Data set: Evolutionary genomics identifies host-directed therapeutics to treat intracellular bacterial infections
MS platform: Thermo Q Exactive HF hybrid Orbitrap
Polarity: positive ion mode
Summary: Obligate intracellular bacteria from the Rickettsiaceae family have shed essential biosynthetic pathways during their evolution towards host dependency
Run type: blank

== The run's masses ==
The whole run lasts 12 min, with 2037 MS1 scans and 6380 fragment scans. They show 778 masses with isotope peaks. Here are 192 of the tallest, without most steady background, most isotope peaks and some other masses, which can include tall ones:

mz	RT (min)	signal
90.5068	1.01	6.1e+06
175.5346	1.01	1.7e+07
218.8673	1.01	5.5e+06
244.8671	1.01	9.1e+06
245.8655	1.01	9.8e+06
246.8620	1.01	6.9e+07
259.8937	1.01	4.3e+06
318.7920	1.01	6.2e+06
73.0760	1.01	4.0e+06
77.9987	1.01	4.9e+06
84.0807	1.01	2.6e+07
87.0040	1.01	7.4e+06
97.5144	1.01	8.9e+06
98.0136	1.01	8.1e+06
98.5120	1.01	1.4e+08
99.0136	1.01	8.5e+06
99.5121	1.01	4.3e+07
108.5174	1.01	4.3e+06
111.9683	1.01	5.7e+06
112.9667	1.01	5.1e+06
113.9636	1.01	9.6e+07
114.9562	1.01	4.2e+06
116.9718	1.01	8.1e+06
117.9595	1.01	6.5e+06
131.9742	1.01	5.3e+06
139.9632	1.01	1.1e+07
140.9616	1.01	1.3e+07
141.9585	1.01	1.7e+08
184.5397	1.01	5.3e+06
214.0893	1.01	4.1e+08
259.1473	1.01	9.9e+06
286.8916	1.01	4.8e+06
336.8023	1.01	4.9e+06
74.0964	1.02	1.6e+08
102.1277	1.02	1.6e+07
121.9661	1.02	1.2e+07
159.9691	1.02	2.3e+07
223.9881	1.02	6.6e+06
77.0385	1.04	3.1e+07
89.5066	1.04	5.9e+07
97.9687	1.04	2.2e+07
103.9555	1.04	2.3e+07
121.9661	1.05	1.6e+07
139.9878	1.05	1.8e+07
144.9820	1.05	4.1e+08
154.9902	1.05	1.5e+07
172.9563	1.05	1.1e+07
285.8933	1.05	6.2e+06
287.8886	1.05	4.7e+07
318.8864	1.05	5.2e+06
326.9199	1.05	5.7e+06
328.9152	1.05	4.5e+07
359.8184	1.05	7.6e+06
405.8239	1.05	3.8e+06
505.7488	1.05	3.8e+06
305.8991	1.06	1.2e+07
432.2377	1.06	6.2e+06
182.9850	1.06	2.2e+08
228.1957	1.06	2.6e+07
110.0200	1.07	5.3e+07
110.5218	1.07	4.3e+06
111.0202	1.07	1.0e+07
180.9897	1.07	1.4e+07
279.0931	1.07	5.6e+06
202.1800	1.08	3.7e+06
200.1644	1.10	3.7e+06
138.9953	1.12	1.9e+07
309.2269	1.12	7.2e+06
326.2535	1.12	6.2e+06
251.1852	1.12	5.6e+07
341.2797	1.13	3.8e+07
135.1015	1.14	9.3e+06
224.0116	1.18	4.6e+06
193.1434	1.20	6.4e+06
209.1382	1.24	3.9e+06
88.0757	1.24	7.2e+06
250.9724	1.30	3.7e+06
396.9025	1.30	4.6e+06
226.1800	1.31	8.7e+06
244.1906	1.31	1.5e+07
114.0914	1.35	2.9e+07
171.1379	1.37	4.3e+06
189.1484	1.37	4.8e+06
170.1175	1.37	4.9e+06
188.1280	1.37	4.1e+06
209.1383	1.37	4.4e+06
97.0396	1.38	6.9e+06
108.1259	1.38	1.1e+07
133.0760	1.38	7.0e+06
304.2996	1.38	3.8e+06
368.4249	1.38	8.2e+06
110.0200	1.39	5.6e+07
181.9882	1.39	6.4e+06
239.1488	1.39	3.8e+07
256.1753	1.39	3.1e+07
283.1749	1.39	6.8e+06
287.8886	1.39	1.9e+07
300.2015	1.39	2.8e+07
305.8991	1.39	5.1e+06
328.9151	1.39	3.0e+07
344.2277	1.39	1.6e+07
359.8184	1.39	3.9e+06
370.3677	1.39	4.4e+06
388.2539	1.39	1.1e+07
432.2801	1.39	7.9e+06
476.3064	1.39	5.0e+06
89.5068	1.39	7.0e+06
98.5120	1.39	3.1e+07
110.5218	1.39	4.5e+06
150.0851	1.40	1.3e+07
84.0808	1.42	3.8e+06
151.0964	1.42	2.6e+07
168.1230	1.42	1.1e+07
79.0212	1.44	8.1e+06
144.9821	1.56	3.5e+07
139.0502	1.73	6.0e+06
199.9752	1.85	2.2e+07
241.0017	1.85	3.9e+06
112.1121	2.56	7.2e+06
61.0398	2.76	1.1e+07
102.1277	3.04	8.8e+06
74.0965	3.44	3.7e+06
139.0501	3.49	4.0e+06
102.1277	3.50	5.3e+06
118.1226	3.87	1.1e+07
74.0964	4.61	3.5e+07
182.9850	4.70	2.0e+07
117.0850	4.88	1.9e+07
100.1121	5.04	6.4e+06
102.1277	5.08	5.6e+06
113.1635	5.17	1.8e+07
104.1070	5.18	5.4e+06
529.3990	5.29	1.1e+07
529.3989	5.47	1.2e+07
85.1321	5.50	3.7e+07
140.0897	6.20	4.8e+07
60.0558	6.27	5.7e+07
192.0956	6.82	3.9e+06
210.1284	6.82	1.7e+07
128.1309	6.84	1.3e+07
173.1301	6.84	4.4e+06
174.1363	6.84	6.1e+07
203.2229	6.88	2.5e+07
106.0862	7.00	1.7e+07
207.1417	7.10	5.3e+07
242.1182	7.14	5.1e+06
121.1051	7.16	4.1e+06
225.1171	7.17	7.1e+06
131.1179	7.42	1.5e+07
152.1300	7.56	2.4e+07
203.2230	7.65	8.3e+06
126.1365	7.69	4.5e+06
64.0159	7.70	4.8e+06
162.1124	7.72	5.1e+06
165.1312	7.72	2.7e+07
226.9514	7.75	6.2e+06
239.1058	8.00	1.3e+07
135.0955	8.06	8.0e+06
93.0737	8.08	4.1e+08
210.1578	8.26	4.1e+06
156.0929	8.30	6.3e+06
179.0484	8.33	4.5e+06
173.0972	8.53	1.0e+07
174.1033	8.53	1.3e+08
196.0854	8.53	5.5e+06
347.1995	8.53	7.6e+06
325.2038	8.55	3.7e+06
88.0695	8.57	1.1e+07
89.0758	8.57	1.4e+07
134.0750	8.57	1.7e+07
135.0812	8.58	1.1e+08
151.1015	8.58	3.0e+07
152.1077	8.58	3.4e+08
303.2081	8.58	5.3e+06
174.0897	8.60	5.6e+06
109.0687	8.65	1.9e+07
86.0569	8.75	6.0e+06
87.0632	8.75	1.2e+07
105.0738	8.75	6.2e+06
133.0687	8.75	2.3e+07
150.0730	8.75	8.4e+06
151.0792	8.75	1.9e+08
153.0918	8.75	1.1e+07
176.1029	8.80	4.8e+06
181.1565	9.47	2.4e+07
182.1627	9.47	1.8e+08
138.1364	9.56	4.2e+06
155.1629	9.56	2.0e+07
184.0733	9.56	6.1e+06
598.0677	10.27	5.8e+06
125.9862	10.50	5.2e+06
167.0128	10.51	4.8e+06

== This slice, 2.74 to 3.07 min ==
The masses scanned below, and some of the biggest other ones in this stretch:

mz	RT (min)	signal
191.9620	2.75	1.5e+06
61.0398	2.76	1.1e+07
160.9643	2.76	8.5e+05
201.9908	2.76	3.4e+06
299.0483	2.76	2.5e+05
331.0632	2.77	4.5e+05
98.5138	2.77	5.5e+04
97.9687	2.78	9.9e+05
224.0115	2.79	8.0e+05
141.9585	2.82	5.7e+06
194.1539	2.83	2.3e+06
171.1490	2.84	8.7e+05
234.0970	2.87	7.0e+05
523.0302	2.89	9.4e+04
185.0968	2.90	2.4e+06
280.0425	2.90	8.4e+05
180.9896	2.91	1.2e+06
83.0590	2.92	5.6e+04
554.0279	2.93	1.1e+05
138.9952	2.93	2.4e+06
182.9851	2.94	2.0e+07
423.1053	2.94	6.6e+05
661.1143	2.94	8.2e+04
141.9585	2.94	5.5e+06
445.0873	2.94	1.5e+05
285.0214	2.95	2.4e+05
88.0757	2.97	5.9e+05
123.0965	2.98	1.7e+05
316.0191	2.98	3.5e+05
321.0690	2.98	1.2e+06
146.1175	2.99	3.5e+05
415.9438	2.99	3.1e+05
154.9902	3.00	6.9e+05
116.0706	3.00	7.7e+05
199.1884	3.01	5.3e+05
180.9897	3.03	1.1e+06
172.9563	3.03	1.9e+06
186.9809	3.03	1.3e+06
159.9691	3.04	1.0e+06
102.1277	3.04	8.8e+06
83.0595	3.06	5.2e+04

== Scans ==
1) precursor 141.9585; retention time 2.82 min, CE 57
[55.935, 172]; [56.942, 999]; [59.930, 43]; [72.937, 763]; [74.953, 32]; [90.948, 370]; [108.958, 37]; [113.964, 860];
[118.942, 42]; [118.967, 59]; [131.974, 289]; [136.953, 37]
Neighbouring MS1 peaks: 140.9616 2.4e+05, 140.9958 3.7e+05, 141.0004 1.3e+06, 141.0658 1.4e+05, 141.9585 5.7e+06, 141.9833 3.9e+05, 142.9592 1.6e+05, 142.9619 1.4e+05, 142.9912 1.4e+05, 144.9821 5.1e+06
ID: Reads as inorganic or metal-containing ion.

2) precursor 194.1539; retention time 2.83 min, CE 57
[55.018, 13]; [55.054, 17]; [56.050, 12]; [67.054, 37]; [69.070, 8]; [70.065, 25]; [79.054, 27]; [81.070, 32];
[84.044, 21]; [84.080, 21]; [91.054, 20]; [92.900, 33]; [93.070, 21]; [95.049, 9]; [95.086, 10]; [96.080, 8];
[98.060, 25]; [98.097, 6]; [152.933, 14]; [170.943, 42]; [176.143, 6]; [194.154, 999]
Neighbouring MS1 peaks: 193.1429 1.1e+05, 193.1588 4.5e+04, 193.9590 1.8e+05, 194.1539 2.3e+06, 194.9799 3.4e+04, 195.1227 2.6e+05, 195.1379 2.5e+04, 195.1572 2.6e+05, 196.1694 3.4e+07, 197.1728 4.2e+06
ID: C12H20NO+; most likely C12H19NO as [M+H]+. No structure assigned.
Chance of each structure for C12H19NO [M+H]+: 1-azatricyclo[7.3.1.05,13]tridecan-2-one, O=C1CCC2CCCC3CCCN1C32, p=0.14; other, p=0.86
Fragment ions: m/z 55.018 C3H3O+ loss of C9H17N; m/z 55.054 C4H7+ loss of C8H13NO; m/z 56.050 C3H6N+ loss of C9H14O; m/z 67.054 C5H7+ loss of C7H13NO; m/z 69.070 C5H9+ loss of C7H11NO; m/z 70.065 C4H8N+ loss of C8H12O; m/z 79.054 C6H7+ loss of C6H13NO; m/z 81.070 C6H9+ loss of C6H11NO; m/z 84.044 C4H6NO+ loss of C8H14; m/z 84.080 C5H10N+ loss of C7H10O; m/z 91.054 C7H7+ loss of C5H13NO; m/z 93.070 C7H9+ loss of C5H11NO; m/z 95.049 C6H7O+ loss of C6H13N; m/z 95.086 C7H11+ loss of C5H9NO; m/z 96.080 C6H10N+ loss of C6H10O; m/z 98.060 C5H8NO+ loss of C7H12; m/z 98.097 C6H12N+ loss of C6H8O; m/z 176.143 C12H18N+ loss of H2O; m/z 194.154 C12H20NO+ (precursor)

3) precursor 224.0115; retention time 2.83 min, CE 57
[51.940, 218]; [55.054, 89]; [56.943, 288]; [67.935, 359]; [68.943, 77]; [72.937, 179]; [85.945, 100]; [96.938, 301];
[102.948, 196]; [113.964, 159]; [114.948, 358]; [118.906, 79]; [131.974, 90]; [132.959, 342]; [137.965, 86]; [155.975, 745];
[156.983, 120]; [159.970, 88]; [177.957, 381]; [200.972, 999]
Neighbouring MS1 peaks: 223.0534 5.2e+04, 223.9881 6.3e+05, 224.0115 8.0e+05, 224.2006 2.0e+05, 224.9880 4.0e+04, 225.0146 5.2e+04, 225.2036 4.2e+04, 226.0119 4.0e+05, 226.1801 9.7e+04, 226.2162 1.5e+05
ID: Reads as inorganic or metal-containing ion. The spectrum may be mixed.

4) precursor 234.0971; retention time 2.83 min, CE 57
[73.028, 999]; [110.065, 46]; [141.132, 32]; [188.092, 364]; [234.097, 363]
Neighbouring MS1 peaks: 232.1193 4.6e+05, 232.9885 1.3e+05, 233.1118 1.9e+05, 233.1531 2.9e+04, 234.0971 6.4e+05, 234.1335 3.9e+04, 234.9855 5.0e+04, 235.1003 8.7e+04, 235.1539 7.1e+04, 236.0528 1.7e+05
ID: Ion formula probably C9H16NO6+.
Fragment ions: m/z 73.028 C3H5O2+ loss of C6H11NO4; m/z 188.092 C8H14NO4+ loss of CH2O2; m/z 234.097 C9H16NO6+ (precursor)

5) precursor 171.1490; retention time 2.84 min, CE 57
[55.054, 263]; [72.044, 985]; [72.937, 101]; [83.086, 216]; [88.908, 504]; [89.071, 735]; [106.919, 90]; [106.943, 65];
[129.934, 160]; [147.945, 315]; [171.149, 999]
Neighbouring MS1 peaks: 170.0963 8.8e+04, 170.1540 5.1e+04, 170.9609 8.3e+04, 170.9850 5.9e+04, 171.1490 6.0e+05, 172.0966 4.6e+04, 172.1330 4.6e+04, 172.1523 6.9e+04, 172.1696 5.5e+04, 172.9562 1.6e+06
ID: [M+H]+ of C9H18N2O, probably 3-Cyclohexyl-1,1-dimethylurea, CN(C)C(=O)NC1CCCCC1.
Chance of each structure for C9H18N2O [M+H]+: 3-Cyclohexyl-1,1-dimethylurea, CN(C)C(=O)NC1CCCCC1, p=0.71; other, p=0.29
Fragment ions: m/z 55.054 C4H7+ loss of C5H12N2O; m/z 72.044 C3H6NO+ loss of C6H13N; m/z 83.086 C6H11+ from *C1CCCCC1; m/z 89.071 C3H9N2O+ loss of C6H10; m/z 171.149 C9H19N2O+ (precursor)

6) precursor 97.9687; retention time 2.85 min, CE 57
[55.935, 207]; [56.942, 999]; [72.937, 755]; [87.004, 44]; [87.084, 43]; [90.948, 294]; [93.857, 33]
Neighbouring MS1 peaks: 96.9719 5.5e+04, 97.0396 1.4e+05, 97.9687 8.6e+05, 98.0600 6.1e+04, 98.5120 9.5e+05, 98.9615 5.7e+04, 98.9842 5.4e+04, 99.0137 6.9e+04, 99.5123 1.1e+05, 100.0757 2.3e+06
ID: Reads as inorganic or metal-containing ion.

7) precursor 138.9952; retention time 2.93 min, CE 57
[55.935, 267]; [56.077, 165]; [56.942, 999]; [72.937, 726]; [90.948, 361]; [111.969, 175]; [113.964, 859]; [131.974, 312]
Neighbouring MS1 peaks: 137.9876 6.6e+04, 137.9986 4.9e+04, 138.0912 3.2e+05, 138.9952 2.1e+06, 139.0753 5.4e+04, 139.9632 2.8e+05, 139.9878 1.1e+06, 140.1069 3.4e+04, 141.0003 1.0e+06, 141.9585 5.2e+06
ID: Reads as inorganic or metal-containing ion.

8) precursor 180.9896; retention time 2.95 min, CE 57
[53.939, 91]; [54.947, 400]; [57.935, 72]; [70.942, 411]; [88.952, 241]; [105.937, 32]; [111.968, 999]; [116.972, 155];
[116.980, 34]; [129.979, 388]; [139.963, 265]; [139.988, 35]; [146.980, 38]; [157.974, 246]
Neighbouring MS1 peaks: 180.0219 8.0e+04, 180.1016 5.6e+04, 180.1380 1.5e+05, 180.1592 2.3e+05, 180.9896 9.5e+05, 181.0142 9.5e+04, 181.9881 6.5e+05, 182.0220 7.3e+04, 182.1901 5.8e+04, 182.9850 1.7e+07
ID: Reads as inorganic or metal-containing ion.

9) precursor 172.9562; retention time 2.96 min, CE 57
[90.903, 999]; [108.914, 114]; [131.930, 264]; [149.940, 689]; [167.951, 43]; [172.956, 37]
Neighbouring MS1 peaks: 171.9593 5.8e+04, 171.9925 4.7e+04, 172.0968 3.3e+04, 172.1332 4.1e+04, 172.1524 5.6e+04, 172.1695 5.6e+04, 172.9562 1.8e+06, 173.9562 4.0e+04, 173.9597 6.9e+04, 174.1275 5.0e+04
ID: Reads as inorganic or metal-containing ion.

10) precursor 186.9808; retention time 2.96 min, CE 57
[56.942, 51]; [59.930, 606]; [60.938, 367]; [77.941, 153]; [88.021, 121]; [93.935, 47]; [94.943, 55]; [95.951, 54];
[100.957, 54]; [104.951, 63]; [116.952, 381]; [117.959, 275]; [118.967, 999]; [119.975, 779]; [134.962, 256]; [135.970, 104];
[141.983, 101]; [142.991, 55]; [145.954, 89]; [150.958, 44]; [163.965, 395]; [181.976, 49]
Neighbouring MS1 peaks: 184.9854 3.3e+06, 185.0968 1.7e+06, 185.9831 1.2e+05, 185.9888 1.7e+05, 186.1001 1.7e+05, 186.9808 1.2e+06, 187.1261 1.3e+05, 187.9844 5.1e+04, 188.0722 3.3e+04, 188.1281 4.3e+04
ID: Reads as inorganic or metal-containing ion.

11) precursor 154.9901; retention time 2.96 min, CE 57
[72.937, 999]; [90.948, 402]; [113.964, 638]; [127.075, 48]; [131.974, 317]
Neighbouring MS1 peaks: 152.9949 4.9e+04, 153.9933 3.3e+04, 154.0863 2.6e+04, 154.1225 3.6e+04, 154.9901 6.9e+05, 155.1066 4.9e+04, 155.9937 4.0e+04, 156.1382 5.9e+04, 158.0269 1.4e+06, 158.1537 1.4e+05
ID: Reads as inorganic or metal-containing ion.

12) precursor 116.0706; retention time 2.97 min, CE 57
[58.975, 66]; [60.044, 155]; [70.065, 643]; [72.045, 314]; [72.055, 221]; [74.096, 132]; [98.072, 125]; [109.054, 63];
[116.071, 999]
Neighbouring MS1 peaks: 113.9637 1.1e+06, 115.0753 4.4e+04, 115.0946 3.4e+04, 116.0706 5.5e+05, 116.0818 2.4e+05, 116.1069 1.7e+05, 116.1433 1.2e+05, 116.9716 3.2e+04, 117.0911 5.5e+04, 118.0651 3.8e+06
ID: [M+H]+ of C5H9NO2, probably Proline, O=C(O)C1CCCN1. The spectrum may be mixed.
Chance of each structure for C5H9NO2 [M+H]+: Proline, O=C(O)C1CCCN1, p=0.74; other, p=0.26
Fragment ions: m/z 60.044 C2H6NO+ loss of C3H4O; m/z 70.065 C4H8N+ pyrrolinium (proline/pyrrolidine immonium); m/z 72.045 C3H6NO+ loss of C2H4O; m/z 116.071 C5H10NO2+ (precursor)

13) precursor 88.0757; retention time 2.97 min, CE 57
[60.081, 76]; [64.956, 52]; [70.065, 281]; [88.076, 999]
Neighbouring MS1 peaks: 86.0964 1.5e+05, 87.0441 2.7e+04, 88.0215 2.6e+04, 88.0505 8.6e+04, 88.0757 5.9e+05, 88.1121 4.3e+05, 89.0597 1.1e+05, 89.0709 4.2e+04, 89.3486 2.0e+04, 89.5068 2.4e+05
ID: C4H10NO+; most likely C4H9NO as [M+H]+. No structure assigned.
Chance of each structure for C4H9NO [M+H]+: 2-(1-Aziridinyl)ethanol, OCCN1CC1, p=0.26; (1-methylaziridin-2-yl)methanol, CN1CC1CO, p=0.04; 3-aminobut-3-en-2-ol, C=C(N)C(C)O, p=0.04; other, p=0.66
Fragment ions: m/z 60.081 C3H10N+ loss of CO; m/z 70.065 C4H8N+ loss of H2O; m/z 88.076 C4H10NO+ (precursor)

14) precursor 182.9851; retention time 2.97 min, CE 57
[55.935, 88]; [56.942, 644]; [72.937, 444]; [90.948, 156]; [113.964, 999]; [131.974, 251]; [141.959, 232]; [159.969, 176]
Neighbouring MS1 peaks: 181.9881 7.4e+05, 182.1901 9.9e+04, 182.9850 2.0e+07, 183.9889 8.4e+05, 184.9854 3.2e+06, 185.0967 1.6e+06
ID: Reads as inorganic or metal-containing ion.

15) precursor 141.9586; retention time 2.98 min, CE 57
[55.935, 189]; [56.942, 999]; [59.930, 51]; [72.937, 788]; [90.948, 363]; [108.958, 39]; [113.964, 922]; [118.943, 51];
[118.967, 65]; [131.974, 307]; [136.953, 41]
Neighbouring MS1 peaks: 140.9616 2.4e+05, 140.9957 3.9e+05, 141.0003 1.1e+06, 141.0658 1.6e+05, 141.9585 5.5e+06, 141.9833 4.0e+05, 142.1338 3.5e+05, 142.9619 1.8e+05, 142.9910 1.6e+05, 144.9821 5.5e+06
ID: Reads as inorganic or metal-containing ion.

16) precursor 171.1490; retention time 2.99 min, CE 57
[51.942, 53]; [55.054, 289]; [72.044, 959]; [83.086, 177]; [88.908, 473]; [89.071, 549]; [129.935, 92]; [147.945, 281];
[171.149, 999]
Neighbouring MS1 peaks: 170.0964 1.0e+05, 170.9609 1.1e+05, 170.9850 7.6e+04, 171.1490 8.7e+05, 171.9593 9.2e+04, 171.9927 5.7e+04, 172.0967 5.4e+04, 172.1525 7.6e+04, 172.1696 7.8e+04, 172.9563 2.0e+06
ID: [M+H]+ of C9H18N2O, probably 3-Cyclohexyl-1,1-dimethylurea, CN(C)C(=O)NC1CCCCC1.
Chance of each structure for C9H18N2O [M+H]+: 3-Cyclohexyl-1,1-dimethylurea, CN(C)C(=O)NC1CCCCC1, p=0.71; other, p=0.29
Fragment ions: m/z 55.054 C4H7+ loss of C5H12N2O; m/z 72.044 C3H6NO+ loss of C6H13N; m/z 83.086 C6H11+ from *C1CCCCC1; m/z 89.071 C3H9N2O+ loss of C6H10; m/z 171.149 C9H19N2O+ (precursor)

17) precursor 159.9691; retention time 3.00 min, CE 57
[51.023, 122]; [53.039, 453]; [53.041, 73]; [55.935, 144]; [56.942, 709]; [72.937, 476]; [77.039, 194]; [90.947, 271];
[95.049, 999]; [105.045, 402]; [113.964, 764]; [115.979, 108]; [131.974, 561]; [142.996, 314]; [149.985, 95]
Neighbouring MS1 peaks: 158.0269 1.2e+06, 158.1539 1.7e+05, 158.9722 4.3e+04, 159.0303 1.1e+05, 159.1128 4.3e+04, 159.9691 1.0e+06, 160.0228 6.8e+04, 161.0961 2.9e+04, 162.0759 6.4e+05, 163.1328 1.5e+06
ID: Reads as iron adduct ion (FeC3H6NO3+).

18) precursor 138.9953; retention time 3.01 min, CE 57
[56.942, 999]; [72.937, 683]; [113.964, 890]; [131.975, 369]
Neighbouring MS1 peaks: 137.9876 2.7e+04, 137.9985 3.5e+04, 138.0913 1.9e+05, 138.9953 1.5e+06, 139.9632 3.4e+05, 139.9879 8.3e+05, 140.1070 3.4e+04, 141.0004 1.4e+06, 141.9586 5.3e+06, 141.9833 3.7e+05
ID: Reads as inorganic or metal-containing ion.

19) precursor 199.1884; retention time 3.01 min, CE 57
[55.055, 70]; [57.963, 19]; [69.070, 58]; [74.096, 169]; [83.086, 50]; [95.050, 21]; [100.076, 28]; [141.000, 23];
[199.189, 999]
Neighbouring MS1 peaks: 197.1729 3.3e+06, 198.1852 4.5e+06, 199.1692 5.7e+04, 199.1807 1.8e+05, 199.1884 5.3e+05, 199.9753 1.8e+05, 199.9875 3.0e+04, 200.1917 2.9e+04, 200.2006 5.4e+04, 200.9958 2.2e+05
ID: Ion formula probably C12H24NO+. The selected precursor is its M+1 isotope peak.

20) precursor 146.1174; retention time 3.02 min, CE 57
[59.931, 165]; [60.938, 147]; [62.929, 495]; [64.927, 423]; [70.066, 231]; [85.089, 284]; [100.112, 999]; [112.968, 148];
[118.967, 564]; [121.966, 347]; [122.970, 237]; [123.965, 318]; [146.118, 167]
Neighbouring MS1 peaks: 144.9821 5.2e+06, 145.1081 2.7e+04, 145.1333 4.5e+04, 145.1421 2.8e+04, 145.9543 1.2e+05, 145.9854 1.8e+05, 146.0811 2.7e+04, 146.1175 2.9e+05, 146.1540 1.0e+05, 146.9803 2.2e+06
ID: Composition C7H16NO2+; not identified further. Much of the strong signal is not assigned to this ion. The spectrum may be mixed.

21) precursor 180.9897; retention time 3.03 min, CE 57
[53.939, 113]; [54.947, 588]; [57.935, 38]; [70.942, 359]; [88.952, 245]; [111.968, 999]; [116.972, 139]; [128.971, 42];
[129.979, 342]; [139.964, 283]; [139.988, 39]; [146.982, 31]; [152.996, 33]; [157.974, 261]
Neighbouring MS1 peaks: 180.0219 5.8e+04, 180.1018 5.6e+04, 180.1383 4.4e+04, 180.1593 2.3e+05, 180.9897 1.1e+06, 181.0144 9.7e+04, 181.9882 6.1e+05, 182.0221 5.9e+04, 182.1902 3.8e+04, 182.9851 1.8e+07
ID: Reads as inorganic or metal-containing ion.

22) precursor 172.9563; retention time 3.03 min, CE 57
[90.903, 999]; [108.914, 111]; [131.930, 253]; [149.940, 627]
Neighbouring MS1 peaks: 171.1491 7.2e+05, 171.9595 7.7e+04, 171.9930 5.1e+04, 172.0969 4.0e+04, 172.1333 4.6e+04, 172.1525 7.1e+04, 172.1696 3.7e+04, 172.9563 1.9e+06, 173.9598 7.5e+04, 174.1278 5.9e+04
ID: Reads as inorganic or metal-containing ion.

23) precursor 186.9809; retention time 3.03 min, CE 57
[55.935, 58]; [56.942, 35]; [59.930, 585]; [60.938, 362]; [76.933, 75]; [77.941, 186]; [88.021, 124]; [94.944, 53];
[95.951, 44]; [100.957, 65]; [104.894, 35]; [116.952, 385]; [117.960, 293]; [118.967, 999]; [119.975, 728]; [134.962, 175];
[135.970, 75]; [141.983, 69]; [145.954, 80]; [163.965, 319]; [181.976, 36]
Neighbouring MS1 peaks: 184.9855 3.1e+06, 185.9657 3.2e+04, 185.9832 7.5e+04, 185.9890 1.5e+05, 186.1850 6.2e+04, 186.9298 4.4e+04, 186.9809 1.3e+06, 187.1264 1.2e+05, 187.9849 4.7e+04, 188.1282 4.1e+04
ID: Reads as inorganic or metal-containing ion.

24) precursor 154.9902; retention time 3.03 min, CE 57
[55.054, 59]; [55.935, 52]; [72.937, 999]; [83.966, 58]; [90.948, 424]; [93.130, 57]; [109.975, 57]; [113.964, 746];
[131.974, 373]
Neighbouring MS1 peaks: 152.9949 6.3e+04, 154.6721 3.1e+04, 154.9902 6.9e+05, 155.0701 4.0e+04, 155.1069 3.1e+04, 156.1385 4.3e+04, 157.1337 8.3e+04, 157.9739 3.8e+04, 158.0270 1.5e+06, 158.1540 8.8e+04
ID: Reads as inorganic or metal-containing ion.

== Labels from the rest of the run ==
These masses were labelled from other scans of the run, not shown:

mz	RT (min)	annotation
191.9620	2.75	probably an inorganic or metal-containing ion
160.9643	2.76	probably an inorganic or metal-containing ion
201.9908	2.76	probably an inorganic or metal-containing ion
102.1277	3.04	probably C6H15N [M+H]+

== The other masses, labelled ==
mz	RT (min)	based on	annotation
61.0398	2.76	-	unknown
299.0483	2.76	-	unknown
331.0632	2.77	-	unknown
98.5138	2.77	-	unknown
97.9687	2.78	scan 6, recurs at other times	probably an inorganic or metal-containing ion (perhaps background, or a peak's tail)
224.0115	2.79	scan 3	probably an inorganic or metal-containing ion
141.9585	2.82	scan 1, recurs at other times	probably an inorganic or metal-containing ion (perhaps background, or a peak's tail)
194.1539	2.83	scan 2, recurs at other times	probably C12H19NO [M+H]+ (perhaps background, or a peak's tail)
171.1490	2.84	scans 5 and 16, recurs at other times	likely 3-Cyclohexyl-1,1-dimethylurea, C9H18N2O [M+H]+ (perhaps background, or a peak's tail)
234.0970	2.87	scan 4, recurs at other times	tentatively C9H16NO6+ (perhaps background, or a peak's tail)
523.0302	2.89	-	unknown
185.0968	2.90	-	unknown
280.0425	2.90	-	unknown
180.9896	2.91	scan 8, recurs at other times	probably an inorganic or metal-containing ion (perhaps background, or a peak's tail)
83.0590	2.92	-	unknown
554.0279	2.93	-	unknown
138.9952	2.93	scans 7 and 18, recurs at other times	probably an inorganic or metal-containing ion (perhaps background, or a peak's tail)
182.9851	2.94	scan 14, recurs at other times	probably an inorganic or metal-containing ion (perhaps background, or a peak's tail)
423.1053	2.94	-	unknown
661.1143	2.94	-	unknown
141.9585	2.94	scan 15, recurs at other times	probably an inorganic or metal-containing ion (perhaps background, or a peak's tail)
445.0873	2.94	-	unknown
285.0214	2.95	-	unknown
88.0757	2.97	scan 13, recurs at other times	probably C4H9NO [M+H]+ (perhaps background, or a peak's tail)
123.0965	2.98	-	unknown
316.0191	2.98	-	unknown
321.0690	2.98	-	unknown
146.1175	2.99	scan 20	probably C7H16NO2+ (the spectrum may be mixed)
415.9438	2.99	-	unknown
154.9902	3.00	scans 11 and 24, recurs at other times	probably an inorganic or metal-containing ion (perhaps background, or a peak's tail)
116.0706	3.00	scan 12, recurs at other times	likely Proline, C5H9NO2 [M+H]+ (the spectrum may be mixed) (perhaps background, or a peak's tail)
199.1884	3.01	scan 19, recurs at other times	perhaps an isotope peak of C12H24NO+ (perhaps background, or a peak's tail)
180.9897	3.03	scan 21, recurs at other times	probably an inorganic or metal-containing ion (perhaps background, or a peak's tail)
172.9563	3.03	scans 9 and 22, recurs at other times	probably an inorganic or metal-containing ion (perhaps background, or a peak's tail)
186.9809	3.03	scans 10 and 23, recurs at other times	probably an inorganic or metal-containing ion (perhaps background, or a peak's tail)
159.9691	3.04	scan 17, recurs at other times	probably an iron adduct ion (perhaps background, or a peak's tail)
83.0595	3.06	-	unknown